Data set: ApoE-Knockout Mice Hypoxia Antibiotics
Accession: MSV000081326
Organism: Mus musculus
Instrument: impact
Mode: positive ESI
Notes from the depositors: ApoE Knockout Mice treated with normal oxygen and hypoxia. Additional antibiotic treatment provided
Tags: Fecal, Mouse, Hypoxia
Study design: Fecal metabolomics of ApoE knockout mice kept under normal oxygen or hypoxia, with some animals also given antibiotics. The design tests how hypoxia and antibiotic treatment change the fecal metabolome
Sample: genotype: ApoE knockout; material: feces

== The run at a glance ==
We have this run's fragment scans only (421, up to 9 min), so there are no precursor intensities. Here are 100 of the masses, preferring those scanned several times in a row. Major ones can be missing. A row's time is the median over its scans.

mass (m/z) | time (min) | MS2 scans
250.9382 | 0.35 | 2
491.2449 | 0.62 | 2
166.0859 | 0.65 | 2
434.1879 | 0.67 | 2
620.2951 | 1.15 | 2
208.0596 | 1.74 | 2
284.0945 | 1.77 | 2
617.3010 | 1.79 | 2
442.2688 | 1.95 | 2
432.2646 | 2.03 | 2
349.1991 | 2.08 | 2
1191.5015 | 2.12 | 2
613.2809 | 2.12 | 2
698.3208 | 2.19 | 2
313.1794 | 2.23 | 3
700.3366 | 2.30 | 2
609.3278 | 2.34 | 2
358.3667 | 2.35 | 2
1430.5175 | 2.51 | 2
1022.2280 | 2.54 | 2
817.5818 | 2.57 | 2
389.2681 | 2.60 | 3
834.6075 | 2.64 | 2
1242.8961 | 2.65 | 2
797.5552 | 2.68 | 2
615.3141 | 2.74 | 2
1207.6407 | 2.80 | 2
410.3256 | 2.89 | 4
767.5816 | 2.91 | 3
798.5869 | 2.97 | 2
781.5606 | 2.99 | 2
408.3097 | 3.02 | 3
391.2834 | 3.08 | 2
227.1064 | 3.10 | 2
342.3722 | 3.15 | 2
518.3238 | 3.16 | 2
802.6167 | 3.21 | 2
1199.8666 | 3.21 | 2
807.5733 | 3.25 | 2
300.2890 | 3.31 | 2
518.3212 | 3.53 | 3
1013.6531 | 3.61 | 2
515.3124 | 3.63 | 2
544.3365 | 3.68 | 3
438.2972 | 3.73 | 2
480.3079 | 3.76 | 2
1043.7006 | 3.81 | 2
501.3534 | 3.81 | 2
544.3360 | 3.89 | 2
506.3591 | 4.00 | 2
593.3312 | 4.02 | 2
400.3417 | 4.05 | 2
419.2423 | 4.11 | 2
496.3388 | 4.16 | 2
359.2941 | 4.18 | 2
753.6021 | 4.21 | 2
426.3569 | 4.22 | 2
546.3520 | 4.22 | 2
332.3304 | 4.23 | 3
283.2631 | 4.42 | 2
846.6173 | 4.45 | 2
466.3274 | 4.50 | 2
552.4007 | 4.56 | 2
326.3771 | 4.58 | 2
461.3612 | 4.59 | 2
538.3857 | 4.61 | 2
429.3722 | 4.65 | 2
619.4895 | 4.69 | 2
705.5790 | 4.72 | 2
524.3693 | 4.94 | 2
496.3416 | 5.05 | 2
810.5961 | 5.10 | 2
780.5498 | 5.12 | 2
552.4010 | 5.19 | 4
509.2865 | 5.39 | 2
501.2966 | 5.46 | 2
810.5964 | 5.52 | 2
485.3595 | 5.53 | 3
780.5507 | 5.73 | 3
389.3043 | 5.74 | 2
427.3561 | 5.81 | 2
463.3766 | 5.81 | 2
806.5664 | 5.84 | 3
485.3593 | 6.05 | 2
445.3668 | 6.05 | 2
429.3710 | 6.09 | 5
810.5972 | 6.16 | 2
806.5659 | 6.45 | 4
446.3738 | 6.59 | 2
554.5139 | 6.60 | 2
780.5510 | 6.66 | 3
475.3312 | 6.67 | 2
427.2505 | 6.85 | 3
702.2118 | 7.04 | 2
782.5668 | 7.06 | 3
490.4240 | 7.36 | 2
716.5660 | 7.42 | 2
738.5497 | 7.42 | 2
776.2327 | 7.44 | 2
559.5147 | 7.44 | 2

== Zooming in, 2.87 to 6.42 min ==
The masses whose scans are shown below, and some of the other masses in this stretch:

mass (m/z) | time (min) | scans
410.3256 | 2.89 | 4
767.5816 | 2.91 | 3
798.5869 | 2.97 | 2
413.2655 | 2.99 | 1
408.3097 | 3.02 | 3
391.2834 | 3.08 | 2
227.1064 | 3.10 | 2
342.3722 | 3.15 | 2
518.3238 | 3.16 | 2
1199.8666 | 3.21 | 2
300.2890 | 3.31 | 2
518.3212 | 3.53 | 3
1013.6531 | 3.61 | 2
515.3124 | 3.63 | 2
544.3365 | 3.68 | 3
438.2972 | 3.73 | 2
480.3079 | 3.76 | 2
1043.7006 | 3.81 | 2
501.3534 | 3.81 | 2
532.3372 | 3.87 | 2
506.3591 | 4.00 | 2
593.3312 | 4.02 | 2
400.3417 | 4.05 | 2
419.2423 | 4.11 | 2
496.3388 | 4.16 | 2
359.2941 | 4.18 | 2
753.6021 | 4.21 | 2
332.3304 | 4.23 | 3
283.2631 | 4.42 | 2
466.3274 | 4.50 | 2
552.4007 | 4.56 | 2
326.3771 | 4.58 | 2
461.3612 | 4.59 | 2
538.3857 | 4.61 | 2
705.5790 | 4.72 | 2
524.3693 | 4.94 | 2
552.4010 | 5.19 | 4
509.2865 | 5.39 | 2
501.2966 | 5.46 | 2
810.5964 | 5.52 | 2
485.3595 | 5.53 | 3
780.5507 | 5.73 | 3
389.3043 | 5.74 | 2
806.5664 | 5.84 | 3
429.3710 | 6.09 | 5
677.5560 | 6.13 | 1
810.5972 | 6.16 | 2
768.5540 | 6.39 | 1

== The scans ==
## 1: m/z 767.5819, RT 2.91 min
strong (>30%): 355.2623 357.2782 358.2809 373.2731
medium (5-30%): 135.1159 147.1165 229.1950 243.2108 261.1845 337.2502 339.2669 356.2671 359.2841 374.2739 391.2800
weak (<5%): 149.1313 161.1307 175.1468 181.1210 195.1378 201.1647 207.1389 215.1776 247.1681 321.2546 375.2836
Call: Tentatively CC(CCC(=O)OC1CCC2(C)C(C1)CC(O)C1C2CCC2(C)C(C(C)CCC(=O)O)CCC12)C1CCC2C3C(O)CC4CC(O)CCC4(C)C3CCC12C or a related isomer (C48H78O7, [M+H]+).
Ranked candidates for C48H78O7 [M+H]+:
- 10% CC(CCC(=O)OC1CCC2(C)C(CCC3C2CC(O)C2(C)C(C(C)CCC(=O)O)CCC32)C1)C1CCC2C3CCC4CC(O)CCC4(C)C3CC(O)C12C
- 10% CC(CCC(=O)OC1CCC2(C)C(C1)CC(O)C1C2CCC2(C)C(C(C)CCC(=O)O)CCC12)C1CCC2C3C(O)CC4CC(O)CCC4(C)C3CCC12C
- 4% CC(CCC(=O)O)C1CCC2C3C(O)CC4CC(OC(=O)CCC(C)C5CCC6C7CCC8CC(O)CCC8(C)C7CC(O)C56C)CCC4(C)C3CCC12C
- 3% CC(CCC(=O)OC1CCC2(C)C(CCC3C2CC(O)C2(C)C(C(C)CCC(=O)O)CCC32)C1)C1CCC2C3C(O)CC4CC(O)CCC4(C)C3CCC12C
- 73% not listed

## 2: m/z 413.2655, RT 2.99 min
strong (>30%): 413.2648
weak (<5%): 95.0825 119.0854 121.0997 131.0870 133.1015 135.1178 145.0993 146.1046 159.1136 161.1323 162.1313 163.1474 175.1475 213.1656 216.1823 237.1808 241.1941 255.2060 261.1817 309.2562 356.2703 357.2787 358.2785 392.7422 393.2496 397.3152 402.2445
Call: Ion C24H38NaO4+, likely [M+Na]+ of C24H38O4; structure open.
Ranked candidates for C24H38O4 [M+Na]+:
- 35% Apocholic acid, CC(CCC(=O)O)C1CCC2=C3CCC4CC(O)CCC4(C)C3CC(O)C21C
- 5% 3beta,7beta-Dihydroxychol-5-en-24-oic Acid, CC(CCC(=O)O)C1CCC2C3C(O)C=C4CC(O)CCC4(C)C3CCC12C
- 4% 3alpha,7alpha-Dihydroxy-5beta-chol-16-en-24-oic Acid, CC(CCC(=O)O)C1=CCC2C3C(O)CC4CC(O)CCC4(C)C3CCC12C
- 56% not listed

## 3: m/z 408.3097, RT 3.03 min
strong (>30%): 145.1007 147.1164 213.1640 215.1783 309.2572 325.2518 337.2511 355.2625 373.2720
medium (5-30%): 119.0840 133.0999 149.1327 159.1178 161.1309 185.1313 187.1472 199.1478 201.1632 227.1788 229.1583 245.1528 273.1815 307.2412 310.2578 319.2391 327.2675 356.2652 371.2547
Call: Comes out with scan 2, and together they fit one molecule, C24H38O4, as [M+Na]+ there and [M+NH4]+ here. Mass differences fit H2O + NH3 to 373.2720. Tentatively 12-Ketolithocholic acid, CC(CCC(=O)O)C1CCC2C3CCC4CC(O)CCC4(C)C3CC(=O)C12C (C24H38O4, [M+NH4]+).
Ranked candidates for C24H38O4 [M+NH4]+:
- 55% 12-Ketolithocholic acid, CC(CCC(=O)O)C1CCC2C3CCC4CC(O)CCC4(C)C3CC(=O)C12C
- 7% 7beta-Hydroxy-12-oxo-5beta-cholan-24-oic Acid, CC(CCC(=O)O)C1CCC2C3C(O)CC4CCCCC4(C)C3CC(=O)C12C
- 6% 3a,7k-chenodeoxy-cholic-acid, CC(CCC(=O)O)C1CCC2C3C(=O)CC4CC(O)CCC4(C)C3CCC12C
- 32% not listed

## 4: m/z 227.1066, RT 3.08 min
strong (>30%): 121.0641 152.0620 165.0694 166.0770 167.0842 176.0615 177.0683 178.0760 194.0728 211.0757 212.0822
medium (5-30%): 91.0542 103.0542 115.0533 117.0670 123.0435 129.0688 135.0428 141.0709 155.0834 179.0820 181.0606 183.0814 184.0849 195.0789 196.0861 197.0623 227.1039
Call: Mass differences fit C2H4O2 to 167.0842. Fragments: 177.0683 C14H9+, 165.0694 C13H9+. Tentatively Pinosylvin methyl ether, COc1cc(O)cc(C=Cc2ccccc2)c1 (C15H14O2, [M+H]+).
Ranked candidates for C15H14O2 [M+H]+:
- 62% Pinosylvin methyl ether, COc1cc(O)cc(C=Cc2ccccc2)c1
- 6% 5-methoxy-2-[(E)-2-phenylethenyl]phenol, COc1ccc(C=Cc2ccccc2)c(O)c1
- 32% not listed

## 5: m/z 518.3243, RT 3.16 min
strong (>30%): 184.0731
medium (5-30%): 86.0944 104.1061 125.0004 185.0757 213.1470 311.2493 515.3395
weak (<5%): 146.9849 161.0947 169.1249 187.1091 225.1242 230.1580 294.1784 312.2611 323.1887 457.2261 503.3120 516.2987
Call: Ion C26H49NO7P+, likely [M+H]+ of C26H48NO7P; structure open. Class: Glycerophospholipids.

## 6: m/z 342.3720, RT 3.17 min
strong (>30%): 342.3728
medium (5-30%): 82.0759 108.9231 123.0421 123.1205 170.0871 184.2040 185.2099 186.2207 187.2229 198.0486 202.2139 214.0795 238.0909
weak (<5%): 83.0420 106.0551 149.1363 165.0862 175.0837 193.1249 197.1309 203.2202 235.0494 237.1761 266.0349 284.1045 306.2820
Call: Ion formula probably C22H48NO+.

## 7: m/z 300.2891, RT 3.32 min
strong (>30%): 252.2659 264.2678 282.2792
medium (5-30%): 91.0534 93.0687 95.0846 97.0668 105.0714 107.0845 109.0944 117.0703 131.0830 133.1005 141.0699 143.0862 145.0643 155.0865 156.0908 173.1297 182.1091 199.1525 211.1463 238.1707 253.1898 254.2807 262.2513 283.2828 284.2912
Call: Mass differences fit 2 H2O to 264.2678. Composition C18H38NO2+; not identified further.

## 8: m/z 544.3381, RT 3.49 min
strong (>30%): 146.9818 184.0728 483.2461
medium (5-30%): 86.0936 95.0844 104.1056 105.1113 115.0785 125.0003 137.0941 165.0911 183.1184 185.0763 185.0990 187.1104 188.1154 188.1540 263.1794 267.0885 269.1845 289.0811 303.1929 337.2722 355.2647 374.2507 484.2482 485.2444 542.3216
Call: Ion C28H51NO7P+, likely [M+H]+ of C28H50NO7P; structure open.

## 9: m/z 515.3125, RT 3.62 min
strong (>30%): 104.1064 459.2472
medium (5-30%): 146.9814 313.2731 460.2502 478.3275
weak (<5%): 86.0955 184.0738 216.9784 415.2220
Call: Mass differences fit C4H8 to 459.2472. By mass alone: 104.1064 C5H14NO+.

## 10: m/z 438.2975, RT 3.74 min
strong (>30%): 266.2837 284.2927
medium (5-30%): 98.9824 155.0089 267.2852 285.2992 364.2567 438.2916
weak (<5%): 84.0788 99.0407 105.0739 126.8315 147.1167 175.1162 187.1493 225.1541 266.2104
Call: Composition C21H45NO6P+; not identified further. This scan alone may not settle the call.

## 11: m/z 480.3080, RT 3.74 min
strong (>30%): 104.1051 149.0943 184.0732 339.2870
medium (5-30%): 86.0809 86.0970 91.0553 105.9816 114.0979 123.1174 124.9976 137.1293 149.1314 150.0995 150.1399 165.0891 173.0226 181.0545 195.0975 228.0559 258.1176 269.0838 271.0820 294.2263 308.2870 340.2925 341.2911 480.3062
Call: Mass differences fit C2H8NO4P to 339.2870. Composition C23H47NO7P+; not identified further. This scan alone may not settle the call.

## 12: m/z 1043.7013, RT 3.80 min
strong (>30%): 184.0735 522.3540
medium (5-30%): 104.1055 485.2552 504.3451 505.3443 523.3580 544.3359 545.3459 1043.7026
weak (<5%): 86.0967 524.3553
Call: Fragments: 504.3451 C33H46NO3+, 104.1055 C5H14NO+. Composition C52H105N2O14P2+; not identified further. Much of the strong signal is not assigned to this ion.

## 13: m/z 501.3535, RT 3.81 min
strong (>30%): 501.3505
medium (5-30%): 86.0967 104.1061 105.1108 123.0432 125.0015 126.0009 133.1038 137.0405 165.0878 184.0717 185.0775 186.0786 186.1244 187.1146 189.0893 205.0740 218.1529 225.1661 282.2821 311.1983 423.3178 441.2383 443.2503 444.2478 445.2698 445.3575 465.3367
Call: By mass alone: 104.1061 C5H14NO+, 86.0967 C5H12N+.

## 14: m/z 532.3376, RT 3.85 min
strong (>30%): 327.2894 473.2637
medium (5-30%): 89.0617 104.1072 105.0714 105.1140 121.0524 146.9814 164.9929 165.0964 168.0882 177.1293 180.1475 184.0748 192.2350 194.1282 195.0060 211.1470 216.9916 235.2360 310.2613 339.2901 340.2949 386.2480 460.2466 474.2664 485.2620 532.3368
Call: Mass differences fit C3H9N to 473.2637. Assigned product ions: 473.2637 C24H42O7P+, 327.2894 C20H39O3+, 104.1072 C5H14NO+. Ion formula probably C27H51NO7P+.

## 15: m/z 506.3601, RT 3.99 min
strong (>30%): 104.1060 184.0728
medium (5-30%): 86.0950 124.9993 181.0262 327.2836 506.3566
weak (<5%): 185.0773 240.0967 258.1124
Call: Composition C26H53NO6P+; not identified further. This scan alone may not settle the call.

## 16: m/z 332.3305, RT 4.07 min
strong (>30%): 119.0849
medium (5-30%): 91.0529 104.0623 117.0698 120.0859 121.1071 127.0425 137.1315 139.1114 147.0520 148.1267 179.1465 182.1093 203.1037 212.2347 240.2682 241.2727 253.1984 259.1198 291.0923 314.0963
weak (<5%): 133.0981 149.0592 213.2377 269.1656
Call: [M]+ of C23H42N; probably Benzyl-dimethyl-tetradecylammonium, CCCCCCCCCCCCCC[N+](C)(C)Cc1ccccc1 or a near isomer. This scan alone may not settle the call.

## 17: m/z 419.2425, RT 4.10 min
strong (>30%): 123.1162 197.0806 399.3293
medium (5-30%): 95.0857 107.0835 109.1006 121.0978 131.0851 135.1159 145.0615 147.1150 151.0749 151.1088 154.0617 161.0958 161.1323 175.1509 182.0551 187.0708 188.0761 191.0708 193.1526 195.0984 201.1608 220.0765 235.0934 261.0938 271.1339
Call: Ion formula probably C24H35O6+.

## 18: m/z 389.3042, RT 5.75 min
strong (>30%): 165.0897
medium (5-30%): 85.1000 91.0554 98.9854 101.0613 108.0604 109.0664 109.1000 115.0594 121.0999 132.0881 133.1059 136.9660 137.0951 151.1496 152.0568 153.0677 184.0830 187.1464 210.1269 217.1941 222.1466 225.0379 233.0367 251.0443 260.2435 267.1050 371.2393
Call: Fragment formulas: 165.0897 C10H13O2+, 137.0951 C9H13O+, 121.0999 C9H13+, 85.1000 C6H13+. Composition C25H41O3+; not identified further.

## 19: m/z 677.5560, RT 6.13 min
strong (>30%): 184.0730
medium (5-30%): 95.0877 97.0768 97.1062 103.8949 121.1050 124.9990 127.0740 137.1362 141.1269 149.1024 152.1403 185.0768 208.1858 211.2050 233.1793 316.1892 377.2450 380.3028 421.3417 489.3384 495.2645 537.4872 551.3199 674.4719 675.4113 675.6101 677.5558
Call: Assigned product ions: 184.0730 C5H15NO4P+, 124.9990 C2H6O4P+. Lipid: SM 32:0;O2 (C37H77N2O6P, [M+H]+).

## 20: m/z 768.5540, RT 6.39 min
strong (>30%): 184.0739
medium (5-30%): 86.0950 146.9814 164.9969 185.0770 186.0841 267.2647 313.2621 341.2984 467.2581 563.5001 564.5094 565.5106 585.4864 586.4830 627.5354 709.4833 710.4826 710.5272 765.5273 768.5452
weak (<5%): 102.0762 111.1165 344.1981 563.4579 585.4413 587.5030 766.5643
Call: Composition C43H79NO8P+; not identified further.

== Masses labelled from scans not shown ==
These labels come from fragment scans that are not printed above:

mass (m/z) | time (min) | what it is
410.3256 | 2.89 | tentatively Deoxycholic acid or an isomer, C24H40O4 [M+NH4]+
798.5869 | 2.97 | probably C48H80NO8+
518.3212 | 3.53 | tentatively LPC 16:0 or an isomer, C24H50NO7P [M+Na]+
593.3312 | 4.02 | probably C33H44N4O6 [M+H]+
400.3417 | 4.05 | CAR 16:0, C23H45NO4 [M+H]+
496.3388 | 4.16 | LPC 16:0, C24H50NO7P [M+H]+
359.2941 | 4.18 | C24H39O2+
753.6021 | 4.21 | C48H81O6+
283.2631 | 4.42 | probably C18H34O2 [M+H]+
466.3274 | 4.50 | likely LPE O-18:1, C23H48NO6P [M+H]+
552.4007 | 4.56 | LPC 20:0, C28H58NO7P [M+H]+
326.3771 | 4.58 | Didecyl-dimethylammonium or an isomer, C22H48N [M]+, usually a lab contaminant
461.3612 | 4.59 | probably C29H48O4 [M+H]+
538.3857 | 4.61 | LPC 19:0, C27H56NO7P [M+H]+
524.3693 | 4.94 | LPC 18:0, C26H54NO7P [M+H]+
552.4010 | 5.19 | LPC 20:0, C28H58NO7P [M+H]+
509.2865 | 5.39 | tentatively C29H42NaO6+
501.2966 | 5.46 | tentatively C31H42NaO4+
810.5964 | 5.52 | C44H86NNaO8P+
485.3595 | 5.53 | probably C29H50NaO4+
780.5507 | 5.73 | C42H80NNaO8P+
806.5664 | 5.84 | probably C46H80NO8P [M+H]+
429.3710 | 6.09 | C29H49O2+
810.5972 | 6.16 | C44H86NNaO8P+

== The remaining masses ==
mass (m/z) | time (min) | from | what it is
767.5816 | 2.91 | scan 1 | tentatively CC(CCC(=O)OC1CCC2(C)C(C1)CC(O)C1C2CCC2(C)C(C(C)CCC(=O)O)CCC12)C1CCC2C3C(O)CC4CC(O)CCC4(C)C3CCC12C or an isomer, C48H78O7 [M+H]+
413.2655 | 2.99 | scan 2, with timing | probably [M+Na]+ of the molecule that gives 408.3097 (tentatively 12-Ketolithocholic acid)
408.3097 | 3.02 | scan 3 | tentatively 12-Ketolithocholic acid, C24H38O4 [M+NH4]+
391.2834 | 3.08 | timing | probably [M+H]+ of the molecule that gives 408.3097 (tentatively 12-Ketolithocholic acid)
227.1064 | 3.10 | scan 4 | tentatively Pinosylvin methyl ether, C15H14O2 [M+H]+
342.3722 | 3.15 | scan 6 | tentatively C22H48NO+
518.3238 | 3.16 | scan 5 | probably C26H48NO7P [M+H]+
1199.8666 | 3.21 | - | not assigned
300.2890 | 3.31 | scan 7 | probably C18H38NO2+
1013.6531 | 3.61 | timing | probably [2M+Na]+ of the molecule that gives 518.3212 (tentatively LPC 16:0 or an isomer)
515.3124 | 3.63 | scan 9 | not assigned
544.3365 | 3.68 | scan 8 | probably C28H50NO7P [M+H]+
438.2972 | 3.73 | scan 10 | probably C21H45NO6P+
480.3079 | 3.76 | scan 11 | probably C23H47NO7P+
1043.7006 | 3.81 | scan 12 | probably C52H105N2O14P2+ (the spectrum may be mixed)
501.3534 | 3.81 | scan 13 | not assigned
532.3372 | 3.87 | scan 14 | tentatively C27H51NO7P+
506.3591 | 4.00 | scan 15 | probably C26H53NO6P+
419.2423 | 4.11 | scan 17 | tentatively C24H35O6+
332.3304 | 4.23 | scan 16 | likely Benzyl-dimethyl-tetradecylammonium or an isomer, C23H42N [M]+, usually a lab contaminant
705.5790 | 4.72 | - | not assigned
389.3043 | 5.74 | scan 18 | C25H41O3+
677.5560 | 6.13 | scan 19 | SM 32:0;O2, C37H77N2O6P [M+H]+
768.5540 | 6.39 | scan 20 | C43H79NO8P+

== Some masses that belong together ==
- At 3.02 min, 3 masses probably come from one molecule, tentatively 12-Ketolithocholic acid (C24H38O4): 408.3097 [M+NH4]+, 391.2834 [M+H]+ and 413.2655 [M+Na]+.
- At 3.53 min, 2 masses probably come from one molecule, tentatively LPC 16:0 or an isomer (C24H50NO7P): 518.3212 [M+Na]+ and 1013.6531 [2M+Na]+.